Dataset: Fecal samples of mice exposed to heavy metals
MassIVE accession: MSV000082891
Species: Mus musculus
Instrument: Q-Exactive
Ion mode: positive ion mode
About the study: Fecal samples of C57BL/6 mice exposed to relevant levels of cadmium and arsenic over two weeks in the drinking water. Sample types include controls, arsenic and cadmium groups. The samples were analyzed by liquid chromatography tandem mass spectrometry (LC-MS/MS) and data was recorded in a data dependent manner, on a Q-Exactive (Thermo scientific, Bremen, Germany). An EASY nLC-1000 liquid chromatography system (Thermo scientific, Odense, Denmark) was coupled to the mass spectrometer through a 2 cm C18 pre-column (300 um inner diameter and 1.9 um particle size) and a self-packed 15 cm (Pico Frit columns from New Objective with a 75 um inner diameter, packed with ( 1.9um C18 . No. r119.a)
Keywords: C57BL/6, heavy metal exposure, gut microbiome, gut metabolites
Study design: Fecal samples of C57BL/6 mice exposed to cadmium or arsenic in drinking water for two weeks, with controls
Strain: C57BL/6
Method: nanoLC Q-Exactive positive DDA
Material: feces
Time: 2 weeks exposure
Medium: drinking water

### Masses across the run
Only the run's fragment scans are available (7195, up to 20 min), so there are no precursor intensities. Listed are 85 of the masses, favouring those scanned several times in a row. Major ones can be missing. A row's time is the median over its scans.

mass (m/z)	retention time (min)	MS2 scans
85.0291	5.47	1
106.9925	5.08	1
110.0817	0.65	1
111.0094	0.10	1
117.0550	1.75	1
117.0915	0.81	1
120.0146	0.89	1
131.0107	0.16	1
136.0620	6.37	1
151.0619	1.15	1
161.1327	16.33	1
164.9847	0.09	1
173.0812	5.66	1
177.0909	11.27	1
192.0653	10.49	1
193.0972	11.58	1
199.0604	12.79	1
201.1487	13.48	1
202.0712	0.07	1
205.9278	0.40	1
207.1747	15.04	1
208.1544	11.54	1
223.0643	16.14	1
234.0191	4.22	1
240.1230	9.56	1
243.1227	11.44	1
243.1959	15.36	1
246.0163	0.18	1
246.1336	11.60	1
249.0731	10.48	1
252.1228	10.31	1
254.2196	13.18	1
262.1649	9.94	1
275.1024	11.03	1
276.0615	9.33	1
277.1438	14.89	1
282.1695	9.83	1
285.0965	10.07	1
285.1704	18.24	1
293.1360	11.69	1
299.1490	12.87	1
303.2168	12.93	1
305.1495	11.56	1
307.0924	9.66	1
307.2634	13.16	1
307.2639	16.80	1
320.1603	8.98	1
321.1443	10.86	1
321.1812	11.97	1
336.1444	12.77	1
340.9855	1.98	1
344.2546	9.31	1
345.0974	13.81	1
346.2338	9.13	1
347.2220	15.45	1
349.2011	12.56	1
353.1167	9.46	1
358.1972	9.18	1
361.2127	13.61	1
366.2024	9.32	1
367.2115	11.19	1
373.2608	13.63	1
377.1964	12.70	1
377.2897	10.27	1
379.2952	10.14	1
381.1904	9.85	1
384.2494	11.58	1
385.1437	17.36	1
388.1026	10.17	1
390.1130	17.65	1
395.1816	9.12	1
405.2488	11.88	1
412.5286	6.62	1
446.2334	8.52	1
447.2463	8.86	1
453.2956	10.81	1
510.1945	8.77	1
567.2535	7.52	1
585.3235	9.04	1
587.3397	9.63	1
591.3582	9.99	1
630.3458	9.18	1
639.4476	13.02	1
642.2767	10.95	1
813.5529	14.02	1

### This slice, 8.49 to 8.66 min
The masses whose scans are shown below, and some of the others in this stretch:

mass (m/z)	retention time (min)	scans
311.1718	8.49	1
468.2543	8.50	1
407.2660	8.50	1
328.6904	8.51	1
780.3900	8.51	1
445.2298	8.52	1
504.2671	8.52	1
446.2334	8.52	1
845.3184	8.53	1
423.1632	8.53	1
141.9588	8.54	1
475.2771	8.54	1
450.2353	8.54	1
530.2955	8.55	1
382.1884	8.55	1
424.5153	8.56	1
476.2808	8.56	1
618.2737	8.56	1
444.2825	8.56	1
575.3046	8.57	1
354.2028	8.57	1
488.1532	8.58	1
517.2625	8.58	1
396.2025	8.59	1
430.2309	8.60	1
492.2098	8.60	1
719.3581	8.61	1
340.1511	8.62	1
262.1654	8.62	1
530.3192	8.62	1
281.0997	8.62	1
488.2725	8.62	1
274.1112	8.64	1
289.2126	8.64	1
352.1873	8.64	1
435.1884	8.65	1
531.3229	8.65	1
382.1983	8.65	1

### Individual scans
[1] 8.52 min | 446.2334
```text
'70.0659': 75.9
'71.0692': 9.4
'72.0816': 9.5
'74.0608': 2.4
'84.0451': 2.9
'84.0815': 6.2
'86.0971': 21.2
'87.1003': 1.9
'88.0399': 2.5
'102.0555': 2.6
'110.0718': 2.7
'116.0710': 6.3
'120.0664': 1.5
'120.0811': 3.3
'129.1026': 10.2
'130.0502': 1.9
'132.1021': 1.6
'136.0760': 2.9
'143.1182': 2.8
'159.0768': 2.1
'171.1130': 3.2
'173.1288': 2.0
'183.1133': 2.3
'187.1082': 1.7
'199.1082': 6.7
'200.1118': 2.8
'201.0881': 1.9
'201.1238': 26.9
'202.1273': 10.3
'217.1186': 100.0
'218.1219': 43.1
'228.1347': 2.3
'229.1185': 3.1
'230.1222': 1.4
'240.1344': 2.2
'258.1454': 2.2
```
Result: C19H33N4O8+; most likely C19H32N4O8 as [M+H]+. No structure assigned. What was isolated is the M+1 isotope of that ion.

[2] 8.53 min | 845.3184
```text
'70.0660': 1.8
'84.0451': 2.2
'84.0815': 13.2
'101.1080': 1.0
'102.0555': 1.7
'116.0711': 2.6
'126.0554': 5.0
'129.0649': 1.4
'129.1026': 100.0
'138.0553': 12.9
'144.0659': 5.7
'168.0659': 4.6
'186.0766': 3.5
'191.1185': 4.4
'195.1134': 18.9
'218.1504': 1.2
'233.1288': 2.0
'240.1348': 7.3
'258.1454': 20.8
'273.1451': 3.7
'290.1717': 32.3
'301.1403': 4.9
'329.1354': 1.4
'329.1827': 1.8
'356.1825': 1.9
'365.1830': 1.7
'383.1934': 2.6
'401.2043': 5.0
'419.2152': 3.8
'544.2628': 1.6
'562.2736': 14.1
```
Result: Best ion formula, uncertain: C31H54N6O19P+.
Assigned peaks: 290.1717 C12H24N3O5+; 258.1454 C11H20N3O4+; 240.1348 C11H18N3O3+; 144.0659 C6H10NO3+; 129.1026 C6H13N2O+; 126.0554 C6H8NO2+; 84.0815 C5H10N+
Ranked candidates for C31H53N6O19P [M+H]+: 0.06 CC(=O)NC1C(O)OC(COP(=O)(O)O)C(O)C1OC(C)C(=O)NC(C)C(=O)NC(CCC(=O)NC(CCCCN)C(=O)NC(C)C(=O)OC(C)C(=O)O)C(=O)O (in silico); 0.04 CC(=O)NC1C(OP(=O)(O)O)OC(CO)C(O)C1OC(C)C(=O)NC(C)C(=O)NC(CCC(=O)NC(CCCCN)C(=O)NC(C)C(=O)OC(C)C(=O)O)C(=O)O (in silico); 0.90 not listed

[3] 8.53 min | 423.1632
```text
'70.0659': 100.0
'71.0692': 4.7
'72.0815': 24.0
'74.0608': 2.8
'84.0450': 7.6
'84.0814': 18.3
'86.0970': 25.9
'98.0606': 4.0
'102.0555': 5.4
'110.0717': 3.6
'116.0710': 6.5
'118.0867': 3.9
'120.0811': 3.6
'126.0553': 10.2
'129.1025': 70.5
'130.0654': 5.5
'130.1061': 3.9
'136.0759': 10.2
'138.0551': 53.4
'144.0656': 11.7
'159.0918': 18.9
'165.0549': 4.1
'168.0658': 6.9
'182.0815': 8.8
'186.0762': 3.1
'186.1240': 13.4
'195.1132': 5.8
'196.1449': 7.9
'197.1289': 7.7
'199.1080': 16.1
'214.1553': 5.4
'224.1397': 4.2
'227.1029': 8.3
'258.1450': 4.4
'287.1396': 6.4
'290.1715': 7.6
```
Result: Low-mass fragments fit 159.0918 C10H11N2+, 144.0656 C6H10NO3+, 130.0654 C9H8N+, 116.0710 C5H10NO2+, 102.0555 C4H8NO2+, 86.0970 C5H12N+, 84.0814 C5H10N+, 84.0450 C4H6NO+, 72.0815 C4H10N+, 70.0659 C4H8N+. Candidate ion formulas, none certain: C17H23N6O7+, score 0.12.

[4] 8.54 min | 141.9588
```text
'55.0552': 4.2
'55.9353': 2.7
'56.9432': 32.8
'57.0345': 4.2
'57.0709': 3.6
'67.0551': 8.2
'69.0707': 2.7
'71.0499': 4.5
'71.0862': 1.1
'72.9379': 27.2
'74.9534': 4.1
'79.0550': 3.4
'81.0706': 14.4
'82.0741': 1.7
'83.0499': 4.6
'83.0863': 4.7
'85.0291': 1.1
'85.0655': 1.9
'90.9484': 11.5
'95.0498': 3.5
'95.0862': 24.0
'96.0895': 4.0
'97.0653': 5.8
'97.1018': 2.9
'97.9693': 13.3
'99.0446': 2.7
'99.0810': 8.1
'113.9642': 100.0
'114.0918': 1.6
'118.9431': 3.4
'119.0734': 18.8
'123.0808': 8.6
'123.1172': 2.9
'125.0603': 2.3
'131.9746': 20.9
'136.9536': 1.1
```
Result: Likely iron adduct ion: FeC3H4NO2+.

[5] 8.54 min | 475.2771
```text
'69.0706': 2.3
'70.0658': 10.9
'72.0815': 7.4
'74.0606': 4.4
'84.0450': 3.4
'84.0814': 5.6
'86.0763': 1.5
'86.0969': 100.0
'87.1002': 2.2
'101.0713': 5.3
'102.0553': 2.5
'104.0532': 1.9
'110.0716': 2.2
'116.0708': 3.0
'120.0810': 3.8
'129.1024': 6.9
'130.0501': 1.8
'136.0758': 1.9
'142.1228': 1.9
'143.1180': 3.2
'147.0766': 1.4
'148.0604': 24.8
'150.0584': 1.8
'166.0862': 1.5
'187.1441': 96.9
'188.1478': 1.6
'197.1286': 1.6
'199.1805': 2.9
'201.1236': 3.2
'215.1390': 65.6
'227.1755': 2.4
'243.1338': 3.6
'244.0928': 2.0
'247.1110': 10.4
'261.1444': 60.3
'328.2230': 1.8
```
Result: Best ion formula, uncertain: C21H39N4O8+.
Assigned peaks: 261.1444 C11H21N2O5+; 247.1110 C16H13N3+•; 215.1390 C10H19N2O3+; 187.1441 C9H19N2O2+; 148.0604 C5H10NO4+; 129.1024 C6H13N2O+; 101.0713 C4H9N2O+; 86.0969 C5H12N+; 84.0814 C5H10N+; 74.0606 C3H8NO+; 72.0815 C4H10N+; 70.0658 C4H8N+

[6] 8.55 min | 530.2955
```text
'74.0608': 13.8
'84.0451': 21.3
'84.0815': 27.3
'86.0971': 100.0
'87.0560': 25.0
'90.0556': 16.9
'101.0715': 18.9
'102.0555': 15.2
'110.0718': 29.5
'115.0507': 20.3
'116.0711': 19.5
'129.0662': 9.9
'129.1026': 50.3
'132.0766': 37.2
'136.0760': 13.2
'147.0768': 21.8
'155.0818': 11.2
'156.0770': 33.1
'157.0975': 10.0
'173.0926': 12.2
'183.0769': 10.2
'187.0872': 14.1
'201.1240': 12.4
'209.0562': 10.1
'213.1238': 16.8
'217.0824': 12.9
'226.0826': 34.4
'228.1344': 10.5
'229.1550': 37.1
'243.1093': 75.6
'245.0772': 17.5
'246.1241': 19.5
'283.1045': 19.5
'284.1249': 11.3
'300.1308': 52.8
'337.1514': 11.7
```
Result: Low-mass fragments fit 173.0926 C7H13N2O3+, 156.0770 C6H10N3O2+, 147.0768 C5H11N2O3+, 129.0662 C5H9N2O2+, 116.0711 C5H10NO2+, 115.0507 C4H7N2O2+, 102.0555 C4H8NO2+, 101.0715 C4H9N2O+, 90.0556 C3H8NO2+, 87.0560 C3H7N2O+, 86.0971 C5H12N+, 84.0815 C5H10N+, 84.0451 C4H6NO+, 74.0608 C3H8NO+.

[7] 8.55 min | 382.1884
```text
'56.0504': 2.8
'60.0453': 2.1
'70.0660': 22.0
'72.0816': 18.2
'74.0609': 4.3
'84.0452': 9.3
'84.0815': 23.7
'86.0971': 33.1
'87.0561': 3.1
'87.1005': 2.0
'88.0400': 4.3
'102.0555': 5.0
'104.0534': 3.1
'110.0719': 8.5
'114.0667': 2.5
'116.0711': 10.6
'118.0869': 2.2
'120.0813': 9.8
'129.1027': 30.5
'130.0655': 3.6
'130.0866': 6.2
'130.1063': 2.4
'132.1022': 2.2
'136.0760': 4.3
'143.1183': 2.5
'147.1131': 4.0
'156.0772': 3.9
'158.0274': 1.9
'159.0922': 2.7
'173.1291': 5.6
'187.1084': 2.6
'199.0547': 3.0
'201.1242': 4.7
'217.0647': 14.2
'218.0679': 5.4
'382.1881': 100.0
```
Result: Low-mass fragments fit 159.0922 C10H11N2+, 156.0772 C6H10N3O2+, 147.1131 C6H15N2O2+, 130.0655 C9H8N+, 120.0813 C8H10N+, 118.0869 C5H12NO2+, 116.0711 C5H10NO2+, 102.0555 C4H8NO2+, 88.0400 C3H6NO2+, 87.0561 C3H7N2O+, 86.0971 C5H12N+, 84.0815 C5H10N+, 84.0452 C4H6NO+, 74.0609 C3H8NO+, 72.0816 C4H10N+, 70.0660 C4H8N+, 60.0453 C2H6NO+, 56.0504 C3H6N+. Candidate ion formulas, none certain: C20H24N5O3+, score 0.21.

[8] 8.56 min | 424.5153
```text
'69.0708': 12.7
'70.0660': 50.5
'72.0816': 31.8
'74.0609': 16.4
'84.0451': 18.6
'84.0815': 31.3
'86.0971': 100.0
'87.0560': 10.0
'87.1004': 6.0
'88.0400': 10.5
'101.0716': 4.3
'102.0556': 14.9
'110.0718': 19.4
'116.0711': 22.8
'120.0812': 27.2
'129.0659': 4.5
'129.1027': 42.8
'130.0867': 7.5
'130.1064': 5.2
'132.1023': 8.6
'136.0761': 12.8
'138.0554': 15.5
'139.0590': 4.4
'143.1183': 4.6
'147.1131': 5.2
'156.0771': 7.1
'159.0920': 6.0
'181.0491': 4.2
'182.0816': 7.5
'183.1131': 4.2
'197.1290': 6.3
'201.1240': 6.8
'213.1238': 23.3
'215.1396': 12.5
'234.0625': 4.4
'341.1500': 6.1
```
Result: Low-mass fragments fit 159.0920 C10H11N2+, 156.0771 C6H10N3O2+, 147.1131 C6H15N2O2+, 120.0812 C8H10N+, 116.0711 C5H10NO2+, 102.0556 C4H8NO2+, 88.0400 C3H6NO2+, 87.0560 C3H7N2O+, 86.0971 C5H12N+, 84.0815 C5H10N+, 84.0451 C4H6NO+, 74.0609 C3H8NO+, 72.0816 C4H10N+, 70.0660 C4H8N+, 69.0708 C5H9+.

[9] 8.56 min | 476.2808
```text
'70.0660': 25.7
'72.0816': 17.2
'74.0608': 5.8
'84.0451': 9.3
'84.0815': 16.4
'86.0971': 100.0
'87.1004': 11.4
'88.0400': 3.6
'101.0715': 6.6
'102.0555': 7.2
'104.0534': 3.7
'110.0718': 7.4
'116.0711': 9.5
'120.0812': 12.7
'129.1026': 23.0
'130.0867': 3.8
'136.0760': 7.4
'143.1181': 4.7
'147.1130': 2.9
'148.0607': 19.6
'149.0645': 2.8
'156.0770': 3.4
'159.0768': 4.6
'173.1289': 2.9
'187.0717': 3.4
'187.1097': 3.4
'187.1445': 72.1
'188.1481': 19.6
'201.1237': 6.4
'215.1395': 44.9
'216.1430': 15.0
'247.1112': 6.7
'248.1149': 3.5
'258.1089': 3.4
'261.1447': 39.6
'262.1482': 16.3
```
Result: Low-mass fragments fit 120.0812 C8H10N+, 116.0711 C5H10NO2+, 102.0555 C4H8NO2+, 101.0715 C4H9N2O+, 86.0971 C5H12N+, 84.0815 C5H10N+, 84.0451 C4H6NO+, 74.0608 C3H8NO+, 72.0816 C4H10N+, 70.0660 C4H8N+.

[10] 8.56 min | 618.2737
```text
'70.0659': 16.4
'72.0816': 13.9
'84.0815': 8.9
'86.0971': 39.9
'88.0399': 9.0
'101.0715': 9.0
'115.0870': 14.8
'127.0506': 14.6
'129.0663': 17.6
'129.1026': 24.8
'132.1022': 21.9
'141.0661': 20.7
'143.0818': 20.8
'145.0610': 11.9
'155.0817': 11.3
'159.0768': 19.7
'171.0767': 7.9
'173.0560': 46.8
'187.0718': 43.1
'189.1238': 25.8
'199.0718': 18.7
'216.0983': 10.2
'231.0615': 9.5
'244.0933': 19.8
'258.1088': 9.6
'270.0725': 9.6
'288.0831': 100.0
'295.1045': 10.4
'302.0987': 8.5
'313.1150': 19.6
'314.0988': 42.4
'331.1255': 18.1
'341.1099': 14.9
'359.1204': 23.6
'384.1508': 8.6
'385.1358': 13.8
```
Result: Low-mass fragments fit 173.0560 C6H9N2O4+, 171.0767 C7H11N2O3+, 159.0768 C6H11N2O3+, 145.0610 C5H9N2O3+, 143.0818 C6H11N2O2+, 141.0661 C6H9N2O2+, 129.0663 C5H9N2O2+, 127.0506 C5H7N2O2+, 115.0870 C5H11N2O+, 101.0715 C4H9N2O+, 88.0399 C3H6NO2+, 86.0971 C5H12N+, 84.0815 C5H10N+, 72.0816 C4H10N+, 70.0659 C4H8N+.

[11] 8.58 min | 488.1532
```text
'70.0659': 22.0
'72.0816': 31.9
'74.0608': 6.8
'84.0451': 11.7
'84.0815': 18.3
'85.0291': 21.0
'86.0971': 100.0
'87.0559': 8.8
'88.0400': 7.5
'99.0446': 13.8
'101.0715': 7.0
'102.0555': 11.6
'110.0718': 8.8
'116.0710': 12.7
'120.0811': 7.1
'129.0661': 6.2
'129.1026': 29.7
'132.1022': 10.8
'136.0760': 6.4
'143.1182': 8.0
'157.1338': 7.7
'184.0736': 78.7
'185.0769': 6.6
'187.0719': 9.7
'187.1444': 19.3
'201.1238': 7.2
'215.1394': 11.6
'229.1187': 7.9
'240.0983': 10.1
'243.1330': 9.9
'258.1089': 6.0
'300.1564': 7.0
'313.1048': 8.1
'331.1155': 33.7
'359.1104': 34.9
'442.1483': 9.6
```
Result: Precursor loses C5H7NO3 to 359.1104. Low-mass fragments fit 129.0661 C5H9N2O2+, 120.0811 C8H10N+, 116.0710 C5H10NO2+, 102.0555 C4H8NO2+, 101.0715 C4H9N2O+, 88.0400 C3H6NO2+, 87.0559 C3H7N2O+, 86.0971 C5H12N+, 85.0291 C4H5O2+, 84.0815 C5H10N+, 84.0451 C4H6NO+, 74.0608 C3H8NO+, 72.0816 C4H10N+, 70.0659 C4H8N+. Candidate ion formulas, none certain: C19H26N3O12+, score 0.41.

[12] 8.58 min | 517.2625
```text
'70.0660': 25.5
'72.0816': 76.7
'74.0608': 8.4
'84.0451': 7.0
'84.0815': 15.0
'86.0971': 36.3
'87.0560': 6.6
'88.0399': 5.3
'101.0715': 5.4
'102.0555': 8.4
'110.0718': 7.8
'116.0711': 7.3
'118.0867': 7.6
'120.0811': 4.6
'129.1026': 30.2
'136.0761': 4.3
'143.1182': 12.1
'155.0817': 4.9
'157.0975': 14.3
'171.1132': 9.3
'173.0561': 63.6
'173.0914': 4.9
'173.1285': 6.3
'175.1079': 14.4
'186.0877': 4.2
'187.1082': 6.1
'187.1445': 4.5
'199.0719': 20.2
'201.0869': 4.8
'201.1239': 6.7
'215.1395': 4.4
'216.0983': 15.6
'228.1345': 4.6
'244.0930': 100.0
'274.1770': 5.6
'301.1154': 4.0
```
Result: C21H37N6O9+; most likely C21H36N6O9 as [M+H]+. No structure assigned.
Assigned peaks: 301.1154 C11H17N4O6+; 274.1770 C12H24N3O4+; 244.0930 C9H14N3O5+; 228.1345 C10H18N3O3+; 216.0983 C8H14N3O4+; 215.1395 C10H19N2O3+; 201.1239 C9H17N2O3+; 199.0719 C8H11N2O4+; 187.1445 C9H19N2O2+; 187.1082 C8H15N2O3+; 186.0877 C7H12N3O3+; 175.1079 C7H15N2O3+; 173.1285 C8H17N2O2+; 173.0561 C6H9N2O4+; 171.1132 C8H15N2O2+; 157.0975 C7H13N2O2+; 155.0817 C7H11N2O2+; 143.1182 C7H15N2O+; 136.0761 C8H10NO+; 129.1026 C6H13N2O+; 120.0811 C8H10N+; 118.0867 C5H12NO2+; 116.0711 C5H10NO2+; 110.0718 C5H8N3+; 102.0555 C4H8NO2+; 101.0715 C4H9N2O+; 88.0399 C3H6NO2+; 87.0560 C3H7N2O+; 86.0971 C5H12N+; 84.0815 C5H10N+; 84.0451 C4H6NO+; 74.0608 C3H8NO+; 72.0816 C4H10N+; 70.0660 C4H8N+

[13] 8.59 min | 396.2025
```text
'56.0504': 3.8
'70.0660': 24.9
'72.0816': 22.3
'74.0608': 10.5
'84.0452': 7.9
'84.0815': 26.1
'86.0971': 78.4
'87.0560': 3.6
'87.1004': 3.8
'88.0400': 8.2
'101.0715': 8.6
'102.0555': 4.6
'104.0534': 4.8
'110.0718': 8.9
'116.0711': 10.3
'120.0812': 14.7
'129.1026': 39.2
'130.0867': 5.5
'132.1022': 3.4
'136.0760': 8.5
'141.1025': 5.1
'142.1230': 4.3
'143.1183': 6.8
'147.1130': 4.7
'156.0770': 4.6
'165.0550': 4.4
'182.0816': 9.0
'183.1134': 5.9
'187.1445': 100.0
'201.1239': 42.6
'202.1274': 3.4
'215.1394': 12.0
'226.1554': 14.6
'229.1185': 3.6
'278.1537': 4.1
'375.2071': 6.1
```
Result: Low-mass fragments fit 120.0812 C8H10N+, 116.0711 C5H10NO2+, 101.0715 C4H9N2O+, 88.0400 C3H6NO2+, 86.0971 C5H12N+, 84.0815 C5H10N+, 84.0452 C4H6NO+, 74.0608 C3H8NO+, 72.0816 C4H10N+, 70.0660 C4H8N+.

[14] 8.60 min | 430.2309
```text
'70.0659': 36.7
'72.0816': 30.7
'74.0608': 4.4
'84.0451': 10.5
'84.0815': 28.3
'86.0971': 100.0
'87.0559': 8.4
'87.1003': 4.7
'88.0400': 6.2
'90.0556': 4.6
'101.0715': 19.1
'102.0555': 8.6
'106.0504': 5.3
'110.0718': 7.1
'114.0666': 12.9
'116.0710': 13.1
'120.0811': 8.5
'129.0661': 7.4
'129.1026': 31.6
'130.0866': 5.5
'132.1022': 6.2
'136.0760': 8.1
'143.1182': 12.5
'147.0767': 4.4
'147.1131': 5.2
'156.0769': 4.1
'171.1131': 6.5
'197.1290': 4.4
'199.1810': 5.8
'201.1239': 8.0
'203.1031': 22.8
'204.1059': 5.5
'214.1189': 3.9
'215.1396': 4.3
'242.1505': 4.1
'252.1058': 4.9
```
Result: Low-mass fragments fit 147.1131 C6H15N2O2+, 129.0661 C5H9N2O2+, 120.0811 C8H10N+, 116.0710 C5H10NO2+, 106.0504 C3H8NO3+, 102.0555 C4H8NO2+, 101.0715 C4H9N2O+, 88.0400 C3H6NO2+, 87.0559 C3H7N2O+, 86.0971 C5H12N+, 84.0815 C5H10N+, 84.0451 C4H6NO+, 72.0816 C4H10N+, 70.0659 C4H8N+.

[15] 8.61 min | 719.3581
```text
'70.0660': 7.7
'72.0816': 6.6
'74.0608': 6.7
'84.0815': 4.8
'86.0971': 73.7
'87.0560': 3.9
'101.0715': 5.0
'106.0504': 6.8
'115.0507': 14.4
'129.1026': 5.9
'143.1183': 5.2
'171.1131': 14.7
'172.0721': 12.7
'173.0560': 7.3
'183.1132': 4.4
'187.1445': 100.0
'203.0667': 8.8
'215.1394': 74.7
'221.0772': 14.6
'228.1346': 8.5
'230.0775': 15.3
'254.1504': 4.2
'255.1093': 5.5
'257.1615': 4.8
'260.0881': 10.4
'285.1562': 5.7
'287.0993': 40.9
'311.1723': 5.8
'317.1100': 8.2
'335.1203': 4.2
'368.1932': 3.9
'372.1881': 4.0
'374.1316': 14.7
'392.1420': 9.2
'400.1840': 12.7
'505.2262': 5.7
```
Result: Low-mass fragments fit 173.0560 C6H9N2O4+, 172.0721 C6H10N3O3+, 115.0507 C4H7N2O2+, 106.0504 C3H8NO3+, 101.0715 C4H9N2O+, 86.0971 C5H12N+, 74.0608 C3H8NO+, 72.0816 C4H10N+, 70.0660 C4H8N+.

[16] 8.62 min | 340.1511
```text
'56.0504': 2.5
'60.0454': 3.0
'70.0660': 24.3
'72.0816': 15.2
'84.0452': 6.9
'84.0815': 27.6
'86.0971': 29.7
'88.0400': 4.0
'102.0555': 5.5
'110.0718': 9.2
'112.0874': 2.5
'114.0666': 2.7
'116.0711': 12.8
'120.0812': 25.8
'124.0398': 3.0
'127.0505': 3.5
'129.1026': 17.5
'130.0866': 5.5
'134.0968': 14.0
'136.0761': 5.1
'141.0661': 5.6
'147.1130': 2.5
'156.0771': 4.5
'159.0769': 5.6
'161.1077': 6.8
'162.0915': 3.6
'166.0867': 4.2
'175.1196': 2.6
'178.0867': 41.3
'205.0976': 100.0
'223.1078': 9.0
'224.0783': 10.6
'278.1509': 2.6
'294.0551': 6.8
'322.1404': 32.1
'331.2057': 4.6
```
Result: C15H22N3O6+; most likely C15H21N3O6 as [M+H]+. No structure assigned.
Assigned peaks: 322.1404 C15H20N3O5+ (H2O lost); 223.1078 C11H15N2O3+ (C4H7NO3 lost); 205.0976 C11H13N2O2+ (C4H9NO4 lost); 178.0867 C10H12NO2+ (C5H10N2O4 lost); 166.0867 C9H12NO2+ (C6H10N2O4 lost); 161.1077 C10H13N2+ (C5H9NO6 lost); 159.0769 C6H11N2O3+ (C9H11NO3 lost); 156.0771 C6H10N3O2+ (C9H12O4 lost); 141.0661 C6H9N2O2+ (C9H13NO4 lost); 136.0761 C8H10NO+; 134.0968 C9H12N+; 130.0866 C6H12NO2+; 129.1026 C6H13N2O+; 120.0812 C8H10N+; 116.0711 C5H10NO2+; 110.0718 C5H8N3+; 102.0555 C4H8NO2+; 86.0971 C5H12N+; 84.0815 C5H10N+; 84.0452 C4H6NO+; 72.0816 C4H10N+; 70.0660 C4H8N+

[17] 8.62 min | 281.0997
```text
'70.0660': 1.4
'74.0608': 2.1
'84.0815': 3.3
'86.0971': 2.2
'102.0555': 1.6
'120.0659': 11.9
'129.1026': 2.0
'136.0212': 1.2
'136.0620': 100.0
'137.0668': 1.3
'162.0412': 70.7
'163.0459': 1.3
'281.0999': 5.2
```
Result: [M+H]+ of C10H12N6O4; best candidate, uncertain: 3-hydroxy-2-(7H-purin-6-ylcarbamoylamino)butanoic acid, CC(O)C(NC(=O)Nc1ncnc2nc[nH]c12)C(=O)O.
Assigned peaks: 281.0999 precursor; 162.0412 C6H4N5O+ (C4H9NO3 lost); 120.0659 C4H10NO3+ (C6H3N5O lost)
Ranked candidates for C10H12N6O4 [M+H]+: 0.66 3-hydroxy-2-(7H-purin-6-ylcarbamoylamino)butanoic acid, CC(O)C(NC(=O)Nc1ncnc2nc[nH]c12)C(=O)O; 0.34 not listed

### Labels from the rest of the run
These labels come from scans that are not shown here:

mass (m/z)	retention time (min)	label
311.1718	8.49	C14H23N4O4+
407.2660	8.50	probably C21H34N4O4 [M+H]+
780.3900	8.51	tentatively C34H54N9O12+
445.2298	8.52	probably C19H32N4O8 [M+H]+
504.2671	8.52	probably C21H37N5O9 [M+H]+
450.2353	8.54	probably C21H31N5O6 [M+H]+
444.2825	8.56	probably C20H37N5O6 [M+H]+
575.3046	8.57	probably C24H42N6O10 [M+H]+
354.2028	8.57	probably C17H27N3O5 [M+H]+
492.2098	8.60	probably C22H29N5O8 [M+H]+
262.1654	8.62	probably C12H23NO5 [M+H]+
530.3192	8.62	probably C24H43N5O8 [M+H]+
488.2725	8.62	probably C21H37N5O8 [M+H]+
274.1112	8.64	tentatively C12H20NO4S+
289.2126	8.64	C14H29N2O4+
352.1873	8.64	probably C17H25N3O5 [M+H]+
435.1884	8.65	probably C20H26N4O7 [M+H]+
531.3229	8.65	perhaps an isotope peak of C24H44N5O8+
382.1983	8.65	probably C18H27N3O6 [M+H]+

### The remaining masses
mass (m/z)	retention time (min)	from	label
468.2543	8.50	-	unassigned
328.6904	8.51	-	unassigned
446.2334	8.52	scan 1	perhaps an isotope peak of C19H33N4O8+
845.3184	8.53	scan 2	tentatively C31H54N6O19P+
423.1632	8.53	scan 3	unassigned
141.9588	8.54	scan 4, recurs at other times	probably an iron adduct ion (perhaps background, or a peak's tail)
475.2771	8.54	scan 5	tentatively C21H39N4O8+
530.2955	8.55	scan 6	unassigned
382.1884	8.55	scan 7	unassigned
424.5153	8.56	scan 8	unassigned
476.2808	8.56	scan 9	unassigned
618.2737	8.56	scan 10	unassigned
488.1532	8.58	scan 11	unassigned
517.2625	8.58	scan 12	probably C21H36N6O9 [M+H]+
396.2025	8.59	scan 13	unassigned
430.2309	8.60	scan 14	unassigned
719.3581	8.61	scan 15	unassigned
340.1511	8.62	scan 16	probably C15H21N3O6 [M+H]+
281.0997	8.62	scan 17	tentatively 3-hydroxy-2-(7H-purin-6-ylcarbamoylamino)butanoic acid, C10H12N6O4 [M+H]+